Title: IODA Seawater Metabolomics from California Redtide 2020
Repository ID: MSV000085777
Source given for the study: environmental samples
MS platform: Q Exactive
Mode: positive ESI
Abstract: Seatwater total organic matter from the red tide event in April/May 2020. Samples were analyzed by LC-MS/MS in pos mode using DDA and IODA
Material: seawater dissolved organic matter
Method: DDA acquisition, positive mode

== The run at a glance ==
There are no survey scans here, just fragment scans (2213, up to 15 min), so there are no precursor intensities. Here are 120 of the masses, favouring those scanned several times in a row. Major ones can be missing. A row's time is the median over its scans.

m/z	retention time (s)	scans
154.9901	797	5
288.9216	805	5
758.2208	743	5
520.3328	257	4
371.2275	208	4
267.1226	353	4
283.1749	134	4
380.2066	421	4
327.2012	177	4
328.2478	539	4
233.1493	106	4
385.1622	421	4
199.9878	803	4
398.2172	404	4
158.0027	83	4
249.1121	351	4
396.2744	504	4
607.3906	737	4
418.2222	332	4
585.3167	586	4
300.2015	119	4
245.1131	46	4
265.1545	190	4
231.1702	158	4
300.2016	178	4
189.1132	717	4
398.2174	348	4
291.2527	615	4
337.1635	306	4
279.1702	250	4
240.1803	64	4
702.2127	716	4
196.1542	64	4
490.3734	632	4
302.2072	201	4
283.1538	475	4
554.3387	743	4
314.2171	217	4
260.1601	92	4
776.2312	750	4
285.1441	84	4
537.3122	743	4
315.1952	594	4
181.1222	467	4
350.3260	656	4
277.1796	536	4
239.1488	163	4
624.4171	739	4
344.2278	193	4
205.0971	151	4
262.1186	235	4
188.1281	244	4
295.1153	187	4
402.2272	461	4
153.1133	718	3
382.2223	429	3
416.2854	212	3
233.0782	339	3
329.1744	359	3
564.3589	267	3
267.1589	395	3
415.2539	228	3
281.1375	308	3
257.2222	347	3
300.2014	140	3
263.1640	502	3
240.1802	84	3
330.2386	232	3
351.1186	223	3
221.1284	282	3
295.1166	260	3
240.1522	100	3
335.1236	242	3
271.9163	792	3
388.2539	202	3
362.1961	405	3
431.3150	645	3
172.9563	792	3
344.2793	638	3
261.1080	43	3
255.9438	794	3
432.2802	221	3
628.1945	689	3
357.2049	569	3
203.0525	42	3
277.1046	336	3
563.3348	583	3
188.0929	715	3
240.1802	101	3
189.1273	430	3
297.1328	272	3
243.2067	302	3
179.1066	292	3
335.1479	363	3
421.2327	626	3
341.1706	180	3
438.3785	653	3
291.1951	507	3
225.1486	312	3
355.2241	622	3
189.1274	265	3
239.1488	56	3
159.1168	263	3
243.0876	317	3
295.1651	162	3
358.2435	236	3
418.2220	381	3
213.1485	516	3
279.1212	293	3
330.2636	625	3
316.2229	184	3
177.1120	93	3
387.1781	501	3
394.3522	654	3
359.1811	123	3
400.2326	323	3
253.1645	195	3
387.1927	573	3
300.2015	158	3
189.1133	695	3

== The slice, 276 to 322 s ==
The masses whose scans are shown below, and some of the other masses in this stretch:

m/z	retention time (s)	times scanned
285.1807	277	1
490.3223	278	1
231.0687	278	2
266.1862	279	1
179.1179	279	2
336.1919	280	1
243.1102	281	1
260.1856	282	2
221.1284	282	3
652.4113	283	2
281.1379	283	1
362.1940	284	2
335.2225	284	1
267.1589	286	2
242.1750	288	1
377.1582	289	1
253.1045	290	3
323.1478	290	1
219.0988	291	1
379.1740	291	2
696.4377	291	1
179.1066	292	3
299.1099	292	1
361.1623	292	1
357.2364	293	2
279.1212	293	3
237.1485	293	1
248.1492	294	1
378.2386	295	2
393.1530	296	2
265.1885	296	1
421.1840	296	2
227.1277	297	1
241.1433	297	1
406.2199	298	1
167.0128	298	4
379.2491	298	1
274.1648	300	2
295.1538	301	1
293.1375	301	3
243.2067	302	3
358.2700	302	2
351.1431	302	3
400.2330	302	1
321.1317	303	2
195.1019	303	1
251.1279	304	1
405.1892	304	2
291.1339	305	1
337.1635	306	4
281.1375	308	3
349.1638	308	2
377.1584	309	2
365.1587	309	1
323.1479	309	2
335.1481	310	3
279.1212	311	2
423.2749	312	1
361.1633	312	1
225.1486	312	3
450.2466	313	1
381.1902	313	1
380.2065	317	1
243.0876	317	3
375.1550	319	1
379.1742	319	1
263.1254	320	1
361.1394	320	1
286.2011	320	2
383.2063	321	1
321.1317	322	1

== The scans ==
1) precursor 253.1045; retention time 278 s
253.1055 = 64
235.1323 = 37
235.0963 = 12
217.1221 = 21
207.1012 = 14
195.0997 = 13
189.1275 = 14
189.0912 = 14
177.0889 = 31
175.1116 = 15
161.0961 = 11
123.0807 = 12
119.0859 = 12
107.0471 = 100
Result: C11H18NaO5+; most likely C11H18O5 as [M+Na]+. No structure assigned. A better scan would help confirm this.
Annotated peaks: m/z 107.0471 C5H8NaO+ | m/z 119.0859 C9H11+ | m/z 123.0807 C8H11O+ | m/z 161.0961 C11H13O+ | m/z 177.0889 C9H14NaO2+ (C2H4O3 lost) | m/z 195.0997 C9H16NaO3+ (C2H2O2 lost) | m/z 253.1055 C11H18NaO5+ precursor

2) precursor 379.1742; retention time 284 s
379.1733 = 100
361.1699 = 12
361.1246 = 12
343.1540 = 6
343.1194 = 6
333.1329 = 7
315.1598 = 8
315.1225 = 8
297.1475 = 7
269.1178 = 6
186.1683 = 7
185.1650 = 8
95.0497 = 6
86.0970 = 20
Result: Neutral losses: 2 H2O to 343.1540, C2H6O to 333.1329, CH2O2 + H2O to 315.1598. Low-mass fragments fit 95.0497 C6H7O+, 86.0970 C5H12N+. Often a marker: 86.0970 (leucine or isoleucine immonium); isomers are possible. No confident formula. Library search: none.

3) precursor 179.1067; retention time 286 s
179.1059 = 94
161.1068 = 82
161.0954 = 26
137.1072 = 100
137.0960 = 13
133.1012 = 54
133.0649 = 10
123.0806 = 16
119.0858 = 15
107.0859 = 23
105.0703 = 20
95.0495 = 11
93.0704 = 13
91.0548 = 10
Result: Composition C11H15O2+; not identified further.

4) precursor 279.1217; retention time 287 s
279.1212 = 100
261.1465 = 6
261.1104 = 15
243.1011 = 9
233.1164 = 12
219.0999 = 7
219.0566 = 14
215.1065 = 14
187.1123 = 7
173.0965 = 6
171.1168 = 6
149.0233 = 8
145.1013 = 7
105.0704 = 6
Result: Neutral losses: 2 H2O to 243.1011, CH2O2 to 233.1164, CH2O2 + H2O to 215.1065. Low-mass fragments fit 171.1168 C13H15+, 105.0704 C8H9+. No confident formula. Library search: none.

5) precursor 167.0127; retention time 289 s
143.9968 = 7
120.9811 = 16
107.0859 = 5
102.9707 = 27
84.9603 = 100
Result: Reads as inorganic or metal-containing ion.

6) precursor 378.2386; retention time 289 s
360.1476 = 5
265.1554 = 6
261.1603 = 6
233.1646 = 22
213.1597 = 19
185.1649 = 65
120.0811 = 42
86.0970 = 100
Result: Tentatively Ile-Val-Phe, CCC(C)C(N)C(=O)NC(C(=O)NC(Cc1ccccc1)C(=O)O)C(C)C or a related isomer (C20H31N3O4, [M+H]+). Class: Polypeptides.
Ranked candidates for C20H31N3O4 [M+H]+: Ile-Val-Phe, CCC(C)C(N)C(=O)NC(C(=O)NC(Cc1ccccc1)C(=O)O)C(C)C: 0.13 | Leu-Val-Phe, CC(C)CC(N)C(=O)NC(C(=O)NC(Cc1ccccc1)C(=O)O)C(C)C: 0.10 | Val-Leu-Phe, CC(C)CC(NC(=O)C(N)C(C)C)C(=O)NC(Cc1ccccc1)C(=O)O: 0.07 | Val-Ile-Phe, CCC(C)C(NC(=O)C(N)C(C)C)C(=O)NC(Cc1ccccc1)C(=O)O: 0.06 | none of these: 0.64
Annotated peaks: m/z 86.0970 C5H12N+ | m/z 120.0811 C8H10N+ | m/z 185.1649 C10H21N2O+ | m/z 213.1597 C11H21N2O2+ | m/z 233.1646 C14H21N2O+ | m/z 261.1603 C15H21N2O2+ | m/z 265.1554 C14H21N2O3+

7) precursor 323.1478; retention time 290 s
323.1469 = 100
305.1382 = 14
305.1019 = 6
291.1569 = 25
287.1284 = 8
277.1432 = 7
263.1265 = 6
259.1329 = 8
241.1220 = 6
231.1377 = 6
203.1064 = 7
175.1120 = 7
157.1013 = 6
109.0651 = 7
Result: Neutral losses: H2O to 305.1382, 2 H2O to 287.1284, CH2O2 to 277.1432, CH2O2 + H2O to 259.1329. Low-mass fragments fit 157.1013 C12H13+, 109.0651 C7H9O+. No confident formula. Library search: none.

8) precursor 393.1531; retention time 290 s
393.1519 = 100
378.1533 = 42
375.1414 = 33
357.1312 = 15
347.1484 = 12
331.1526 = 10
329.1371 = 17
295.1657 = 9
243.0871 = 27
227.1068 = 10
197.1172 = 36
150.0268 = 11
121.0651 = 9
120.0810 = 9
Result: Neutral losses: CH2O2 to 347.1484, CH2O2 + H2O to 329.1371. Low-mass fragments fit 121.0651 C8H9O+, 120.0810 C8H10N+. Often a marker: 120.0810 (phenylalanine immonium); isomers are possible. No confident formula. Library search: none.

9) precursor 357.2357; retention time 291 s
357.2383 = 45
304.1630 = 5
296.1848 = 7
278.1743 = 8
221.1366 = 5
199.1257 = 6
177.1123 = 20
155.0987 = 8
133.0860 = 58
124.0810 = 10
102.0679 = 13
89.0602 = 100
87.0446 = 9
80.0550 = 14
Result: Low-mass fragments fit 89.0602 C4H9O2+, 87.0446 C4H7O2+. Often a marker: 89.0602 (polyethylene glycol unit); isomers are possible. No confident formula. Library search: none.

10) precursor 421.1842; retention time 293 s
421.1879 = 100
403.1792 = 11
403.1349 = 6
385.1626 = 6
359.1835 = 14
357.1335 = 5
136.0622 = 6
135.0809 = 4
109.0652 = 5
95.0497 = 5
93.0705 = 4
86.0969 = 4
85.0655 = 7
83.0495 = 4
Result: Low-mass fragments fit 136.0622 C5H6N5+, 135.0809 C9H11O+, 109.0652 C7H9O+, 95.0497 C6H7O+, 93.0705 C7H9+, 86.0969 C5H12N+, 85.0655 C5H9O+, 83.0495 C5H7O+. Often a marker: 136.0622 (protonated adenine), 86.0969 (leucine or isoleucine immonium); isomers are possible. No confident formula. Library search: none.

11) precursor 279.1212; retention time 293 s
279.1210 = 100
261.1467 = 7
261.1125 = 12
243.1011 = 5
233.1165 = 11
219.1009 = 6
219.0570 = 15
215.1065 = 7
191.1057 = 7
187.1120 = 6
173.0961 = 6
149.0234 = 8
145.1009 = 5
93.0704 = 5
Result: C13H20NaO5+; most likely C13H20O5 as [M+Na]+. No structure assigned. Another ion of the same compound would help confirm this.
Annotated peaks: m/z 93.0704 C7H9+ | m/z 149.0234 C8H5O3+ | m/z 173.0961 C12H13O+ | m/z 187.1120 C13H15O+ | m/z 279.1210 C13H20NaO5+ precursor

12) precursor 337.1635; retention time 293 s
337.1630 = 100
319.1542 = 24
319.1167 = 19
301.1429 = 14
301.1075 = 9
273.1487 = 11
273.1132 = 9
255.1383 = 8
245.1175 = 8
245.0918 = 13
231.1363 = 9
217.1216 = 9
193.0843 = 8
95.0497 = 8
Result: Neutral losses: H2O to 319.1542, 2 H2O to 301.1429, CH2O2 + H2O to 273.1487. Low-mass fragments fit 95.0497 C6H7O+. No confident formula. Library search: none.

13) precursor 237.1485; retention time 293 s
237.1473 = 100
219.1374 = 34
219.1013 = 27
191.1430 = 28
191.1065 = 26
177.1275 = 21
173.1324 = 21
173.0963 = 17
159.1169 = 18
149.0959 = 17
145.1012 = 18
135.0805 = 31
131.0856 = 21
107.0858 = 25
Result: Neutral losses: H2O to 219.1374, CH2O2 to 191.1430, C2H6O to 191.1065, C2H4O2 to 177.1275. Low-mass fragments fit 173.1324 C13H17+, 159.1169 C12H15+, 135.0805 C9H11O+, 131.0856 C10H11+, 107.0858 C8H11+. No confident formula. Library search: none.

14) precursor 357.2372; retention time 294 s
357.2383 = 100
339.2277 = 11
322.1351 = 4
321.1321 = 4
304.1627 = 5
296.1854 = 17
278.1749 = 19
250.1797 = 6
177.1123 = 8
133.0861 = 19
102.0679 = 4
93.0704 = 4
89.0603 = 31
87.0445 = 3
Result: Neutral losses: H2O to 339.2277. Candidate ion formulas, none certain: C18H33N2O5+ 0.73. Top candidate: [M+H]+ of C18H32N2O5. If C18H33N2O5+: fragment formulas: 339.2277 C18H31N2O4+, 296.1854 C16H26NO4+, 278.1749 C16H24NO3+, 93.0704 C7H9+, 87.0445 C4H7O2+. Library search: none.

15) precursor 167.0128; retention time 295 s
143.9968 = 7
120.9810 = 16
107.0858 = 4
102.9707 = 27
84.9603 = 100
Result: Reads as inorganic or metal-containing ion.

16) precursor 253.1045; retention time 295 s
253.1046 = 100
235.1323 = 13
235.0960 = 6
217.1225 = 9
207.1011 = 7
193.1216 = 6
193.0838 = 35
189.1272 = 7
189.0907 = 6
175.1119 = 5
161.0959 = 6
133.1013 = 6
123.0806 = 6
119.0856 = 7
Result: C11H18NaO5+; most likely C11H18O5 as [M+Na]+. No structure assigned.
Annotated peaks: m/z 119.0856 C9H11+ | m/z 123.0806 C8H11O+ | m/z 161.0959 C11H13O+ | m/z 193.0838 C9H14NaO3+ (C2H4O2 lost) | m/z 253.1046 C11H18NaO5+ precursor

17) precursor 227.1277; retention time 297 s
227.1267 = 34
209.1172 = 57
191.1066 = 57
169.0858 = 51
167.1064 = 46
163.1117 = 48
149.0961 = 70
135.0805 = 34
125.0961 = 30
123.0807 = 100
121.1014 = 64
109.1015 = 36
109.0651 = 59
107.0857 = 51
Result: Neutral losses: H2O to 209.1172, 2 H2O to 191.1066, C2H4O2 to 167.1064, CH2O2 + H2O to 163.1117. Low-mass fragments fit 149.0961 C10H13O+, 135.0805 C9H11O+, 125.0961 C8H13O+, 123.0807 C8H11O+, 109.1015 C8H13+, 109.0651 C7H9O+, 107.0857 C8H11+. No confident formula. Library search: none.

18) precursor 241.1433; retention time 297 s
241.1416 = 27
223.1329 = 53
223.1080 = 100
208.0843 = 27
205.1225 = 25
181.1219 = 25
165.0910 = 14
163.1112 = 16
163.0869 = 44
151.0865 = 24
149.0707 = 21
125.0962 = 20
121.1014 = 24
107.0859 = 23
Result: C13H21O4+; most likely C13H20O4 as [M+H]+. No structure assigned.
Annotated peaks: m/z 107.0859 C8H11+ | m/z 125.0962 C8H13O+ | m/z 163.1112 C11H15O+ (C2H6O3 lost) | m/z 181.1219 C11H17O2+ (C2H4O2 lost) | m/z 205.1225 C13H17O2+ (2 H2O lost) | m/z 223.1329 C13H19O3+ (H2O lost) | m/z 241.1416 C13H21O4+ precursor

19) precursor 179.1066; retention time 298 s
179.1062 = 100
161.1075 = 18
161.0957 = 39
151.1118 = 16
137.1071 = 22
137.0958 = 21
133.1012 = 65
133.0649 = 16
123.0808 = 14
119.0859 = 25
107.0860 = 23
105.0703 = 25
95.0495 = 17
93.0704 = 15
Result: C11H15O2+; most likely C11H14O2 as [M+H]+. No structure assigned.
Ranked candidates: Loliolide, CC1(C)CC(O)CC2(C)OC(=O)C=C12 as [M+H-H2O]+: 0.19 | 4a,7-dimethyl-6,8a-dihydro-5H-chromen-2-one, CC1=CC2OC(=O)C=CC2(C)CC1 as [M+H]+: 0.04 | none of these: 0.77
Annotated peaks: m/z 93.0704 C7H9+ (C4H6O2 lost) | m/z 95.0495 C6H7O+ (C5H8O lost) | m/z 105.0703 C8H9+ (C3H6O2 lost) | m/z 107.0860 C8H11+ (C3H4O2 lost) | m/z 119.0859 C9H11+ (C2H4O2 lost) | m/z 123.0808 C8H11O+ (C3H4O lost) | m/z 133.0649 C9H9O+ (C2H6O lost) | m/z 137.0958 C9H13O+ (C2H2O lost) | m/z 151.1118 C10H15O+ (CO lost) | m/z 161.0957 C11H13O+ (H2O lost) | m/z 179.1062 C11H15O2+ precursor

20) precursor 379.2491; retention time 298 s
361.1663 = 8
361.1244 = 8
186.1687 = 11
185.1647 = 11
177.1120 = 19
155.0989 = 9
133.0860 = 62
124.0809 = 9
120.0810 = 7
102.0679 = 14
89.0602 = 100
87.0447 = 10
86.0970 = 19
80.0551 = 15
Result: Low-mass fragments fit 120.0810 C8H10N+, 89.0602 C4H9O2+, 87.0447 C4H7O2+, 86.0970 C5H12N+. Often a marker: 89.0602 (polyethylene glycol unit), 86.0970 (leucine or isoleucine immonium); isomers are possible. No confident formula. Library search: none.

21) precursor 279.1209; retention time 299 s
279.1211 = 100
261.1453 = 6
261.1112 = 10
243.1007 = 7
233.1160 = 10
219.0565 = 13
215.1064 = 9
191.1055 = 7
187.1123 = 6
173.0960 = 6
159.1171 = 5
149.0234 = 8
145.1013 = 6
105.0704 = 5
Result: Neutral losses: H2O to 261.1112, 2 H2O to 243.1007, CH2O2 to 233.1160, CH2O2 + H2O to 215.1064. Low-mass fragments fit 105.0704 C8H9+. No confident formula. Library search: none.

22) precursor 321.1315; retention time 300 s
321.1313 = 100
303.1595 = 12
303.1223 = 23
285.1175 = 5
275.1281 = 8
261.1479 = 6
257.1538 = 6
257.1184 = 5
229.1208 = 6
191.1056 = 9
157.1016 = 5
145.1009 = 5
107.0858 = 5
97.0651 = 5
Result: Ion formula probably C15H22NaO6+.
Annotated peaks: m/z 97.0651 C6H9O+ | m/z 107.0858 C8H11+ | m/z 157.1016 C12H13+ | m/z 191.1056 C10H16NaO2+ | m/z 229.1208 C13H18NaO2+ (C2H4O4 lost) | m/z 321.1313 C15H22NaO6+ precursor

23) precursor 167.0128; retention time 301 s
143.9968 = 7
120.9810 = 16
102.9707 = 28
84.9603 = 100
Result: Reads as inorganic or metal-containing ion.

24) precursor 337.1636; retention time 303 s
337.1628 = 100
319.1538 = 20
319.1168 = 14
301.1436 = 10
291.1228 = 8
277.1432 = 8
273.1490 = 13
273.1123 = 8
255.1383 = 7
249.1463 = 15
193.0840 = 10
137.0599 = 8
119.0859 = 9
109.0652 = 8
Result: Neutral losses: H2O to 319.1538, 2 H2O to 301.1436, C2H6O to 291.1228, CH2O2 + H2O to 273.1490. Low-mass fragments fit 119.0859 C9H11+, 109.0652 C7H9O+. No confident formula. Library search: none.

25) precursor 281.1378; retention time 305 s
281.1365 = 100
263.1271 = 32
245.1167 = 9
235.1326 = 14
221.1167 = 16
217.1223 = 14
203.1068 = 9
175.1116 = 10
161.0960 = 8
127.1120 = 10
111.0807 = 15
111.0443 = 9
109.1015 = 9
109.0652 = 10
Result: Neutral losses: H2O to 263.1271, CH2O2 to 235.1326, C2H4O2 to 221.1167, CH2O2 + H2O to 217.1223. Low-mass fragments fit 127.1120 C8H15O+, 111.0807 C7H11O+, 111.0443 C6H7O2+, 109.1015 C8H13+, 109.0652 C7H9O+. No confident formula. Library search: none.

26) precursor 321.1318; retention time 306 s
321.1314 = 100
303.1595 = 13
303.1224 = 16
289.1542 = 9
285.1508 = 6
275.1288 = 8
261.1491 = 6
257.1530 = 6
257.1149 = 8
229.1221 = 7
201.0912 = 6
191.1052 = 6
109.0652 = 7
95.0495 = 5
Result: Ion formula probably C15H22NaO6+. Another ion of the same compound would help confirm this.
Annotated peaks: m/z 95.0495 C6H7O+ | m/z 109.0652 C7H9O+ | m/z 191.1052 C10H16NaO2+ | m/z 201.0912 C13H13O2+ | m/z 229.1221 C15H17O2+ | m/z 257.1149 C14H18NaO3+ (CH2O2 + H2O lost) | m/z 321.1314 C15H22NaO6+ precursor

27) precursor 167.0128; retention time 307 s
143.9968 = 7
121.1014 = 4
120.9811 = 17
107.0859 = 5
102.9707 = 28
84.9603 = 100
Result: Reads as inorganic or metal-containing ion.

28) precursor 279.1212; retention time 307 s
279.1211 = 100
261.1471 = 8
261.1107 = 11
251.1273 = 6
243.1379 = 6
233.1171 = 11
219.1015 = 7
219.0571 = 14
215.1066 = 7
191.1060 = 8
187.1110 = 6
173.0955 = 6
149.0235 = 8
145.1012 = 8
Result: Neutral losses: H2O to 261.1107, CH2O2 to 233.1171, C2H4O2 to 219.1015, CH2O2 + H2O to 215.1066. No confident formula. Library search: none.

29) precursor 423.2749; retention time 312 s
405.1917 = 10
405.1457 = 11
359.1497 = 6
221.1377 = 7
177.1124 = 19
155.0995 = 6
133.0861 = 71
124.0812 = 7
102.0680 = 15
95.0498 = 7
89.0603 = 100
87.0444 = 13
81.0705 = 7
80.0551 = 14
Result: Ion formula probably C24H39O6+. The call may need more than this one scan.
Annotated peaks: m/z 81.0705 C6H9+ | m/z 87.0444 C4H7O2+ | m/z 95.0498 C6H7O+

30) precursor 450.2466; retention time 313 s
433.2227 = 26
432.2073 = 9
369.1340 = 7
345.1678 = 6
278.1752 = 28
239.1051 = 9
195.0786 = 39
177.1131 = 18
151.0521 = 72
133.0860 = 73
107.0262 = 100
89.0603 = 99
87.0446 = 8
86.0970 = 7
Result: [M+NH4]+ of C18H37ClO9, probably OCCOCCOCCOCCOCCOCCOCCOCCOCCCl. Class: Organooxygen compounds.
Ranked candidates for C18H37ClO9 [M+NH4]+: OCCOCCOCCOCCOCCOCCOCCOCCOCCCl: 0.75 | none of these: 0.25
Annotated peaks: m/z 87.0446 C4H7O2+ | m/z 89.0603 C4H9O2+ (piece *CCOCCO) | m/z 107.0262 C4H8ClO+ (piece *CCOCCCl) | m/z 151.0521 C6H12ClO2+ (piece *CCOCCOCCCl) | m/z 177.1131 C8H17O4+ (piece *CCOCCOCCOCCO) | m/z 195.0786 C8H16ClO3+ (piece *CCOCCOCCOCCCl) | m/z 239.1051 C10H20ClO4+ (piece *CCOCCOCCOCCOCCCl) | m/z 345.1678 C14H30ClO7+ (piece *OCCOCCOCCOCCOCCOCCOCCCl)

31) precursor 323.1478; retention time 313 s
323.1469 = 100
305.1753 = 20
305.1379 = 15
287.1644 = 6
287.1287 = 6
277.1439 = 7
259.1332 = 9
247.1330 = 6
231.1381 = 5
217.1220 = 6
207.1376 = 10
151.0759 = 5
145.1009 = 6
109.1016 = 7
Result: Neutral losses: H2O to 305.1379, 2 H2O to 287.1287, CH2O2 to 277.1439, CH2O2 + H2O to 259.1332. Low-mass fragments fit 151.0759 C9H11O2+, 109.1016 C8H13+. No confident formula. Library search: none.

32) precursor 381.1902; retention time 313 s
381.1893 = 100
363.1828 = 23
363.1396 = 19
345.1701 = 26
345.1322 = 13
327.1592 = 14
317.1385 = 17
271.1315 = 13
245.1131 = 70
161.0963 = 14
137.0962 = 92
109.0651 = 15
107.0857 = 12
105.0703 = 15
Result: Neutral losses: 2 H2O to 345.1701, 3 H2O to 327.1592. Low-mass fragments fit 137.0962 C9H13O+, 109.0651 C7H9O+, 107.0857 C8H11+, 105.0703 C8H9+. No confident formula. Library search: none.

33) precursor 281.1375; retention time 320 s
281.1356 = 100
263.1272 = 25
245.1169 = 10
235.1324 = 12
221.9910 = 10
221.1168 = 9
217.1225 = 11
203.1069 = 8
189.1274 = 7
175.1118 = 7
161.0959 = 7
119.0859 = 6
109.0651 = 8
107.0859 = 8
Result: Neutral losses: H2O to 263.1272, 2 H2O to 245.1169, CH2O2 to 235.1324, CH2O2 + H2O to 217.1225. Low-mass fragments fit 119.0859 C9H11+, 109.0651 C7H9O+, 107.0859 C8H11+. No confident formula. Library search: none.

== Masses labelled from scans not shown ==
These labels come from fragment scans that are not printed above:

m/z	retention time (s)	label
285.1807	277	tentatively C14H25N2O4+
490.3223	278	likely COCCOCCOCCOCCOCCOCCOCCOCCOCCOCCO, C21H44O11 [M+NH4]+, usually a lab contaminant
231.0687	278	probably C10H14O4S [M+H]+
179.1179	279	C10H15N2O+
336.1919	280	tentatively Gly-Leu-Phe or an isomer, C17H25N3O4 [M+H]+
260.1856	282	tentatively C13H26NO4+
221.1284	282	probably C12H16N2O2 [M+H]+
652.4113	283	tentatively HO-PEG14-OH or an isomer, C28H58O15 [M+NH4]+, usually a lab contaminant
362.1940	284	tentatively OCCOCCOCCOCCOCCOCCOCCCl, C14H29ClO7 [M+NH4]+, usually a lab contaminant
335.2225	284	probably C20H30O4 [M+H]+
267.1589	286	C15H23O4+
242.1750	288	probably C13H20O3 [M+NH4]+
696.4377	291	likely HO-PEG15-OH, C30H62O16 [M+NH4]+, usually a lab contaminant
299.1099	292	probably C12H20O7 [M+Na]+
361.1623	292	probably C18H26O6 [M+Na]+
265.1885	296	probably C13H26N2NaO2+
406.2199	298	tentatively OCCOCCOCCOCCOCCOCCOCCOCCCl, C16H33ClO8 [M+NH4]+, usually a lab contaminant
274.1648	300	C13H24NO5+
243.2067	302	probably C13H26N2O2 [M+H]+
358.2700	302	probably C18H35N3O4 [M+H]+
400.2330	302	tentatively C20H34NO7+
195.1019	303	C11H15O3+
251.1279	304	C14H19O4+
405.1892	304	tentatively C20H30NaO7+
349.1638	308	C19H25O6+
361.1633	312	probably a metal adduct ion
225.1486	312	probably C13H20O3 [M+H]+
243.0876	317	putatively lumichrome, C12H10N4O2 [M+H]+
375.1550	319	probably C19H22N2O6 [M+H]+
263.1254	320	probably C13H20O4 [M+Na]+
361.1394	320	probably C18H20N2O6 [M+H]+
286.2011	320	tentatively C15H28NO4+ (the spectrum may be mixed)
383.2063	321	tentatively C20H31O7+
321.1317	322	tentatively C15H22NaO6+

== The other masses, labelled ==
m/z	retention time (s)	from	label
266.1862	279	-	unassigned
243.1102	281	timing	probably [M+Na]+ of the molecule that gives 221.1284 (C12H16N2O2)
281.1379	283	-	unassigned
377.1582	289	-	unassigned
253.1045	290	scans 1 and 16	probably C11H18O5 [M+Na]+
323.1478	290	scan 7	unassigned
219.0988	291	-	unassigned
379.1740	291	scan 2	unassigned
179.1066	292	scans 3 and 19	probably C11H14O2 [M+H]+
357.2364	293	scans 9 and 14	unassigned
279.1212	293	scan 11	probably C13H20O5 [M+Na]+
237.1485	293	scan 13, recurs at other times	unassigned (perhaps background, or a peak's tail)
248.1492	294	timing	probably [M+NH4]+ of the molecule that gives 253.1045 (C11H18O5)
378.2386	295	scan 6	tentatively Ile-Val-Phe or an isomer, C20H31N3O4 [M+H]+
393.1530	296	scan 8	unassigned
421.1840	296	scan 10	unassigned
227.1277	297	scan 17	unassigned
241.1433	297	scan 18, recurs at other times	probably C13H20O4 [M+H]+ (perhaps background, or a peak's tail)
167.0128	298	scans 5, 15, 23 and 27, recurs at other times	probably an inorganic or metal-containing ion (perhaps background, or a peak's tail)
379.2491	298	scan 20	unassigned
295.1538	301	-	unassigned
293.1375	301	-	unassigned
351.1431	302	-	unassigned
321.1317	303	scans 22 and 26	tentatively C15H22NaO6+
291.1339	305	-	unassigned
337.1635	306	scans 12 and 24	unassigned
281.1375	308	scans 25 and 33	unassigned
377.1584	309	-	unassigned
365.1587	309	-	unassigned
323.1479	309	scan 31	unassigned
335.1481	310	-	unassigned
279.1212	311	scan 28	unassigned
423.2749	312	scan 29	tentatively C24H39O6+
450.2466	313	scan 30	likely OCCOCCOCCOCCOCCOCCOCCOCCOCCCl, C18H37ClO9 [M+NH4]+, usually a lab contaminant
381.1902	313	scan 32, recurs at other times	unassigned (perhaps background, or a peak's tail)
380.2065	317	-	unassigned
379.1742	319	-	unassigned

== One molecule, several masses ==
- At 282 s, 2 masses probably come from one molecule, C12H16N2O2: 221.1284 [M+H]+ and 243.1102 [M+Na]+.
- At 290 s, 2 masses probably come from one molecule, C11H18O5: 253.1045 [M+Na]+ and 248.1492 [M+NH4]+.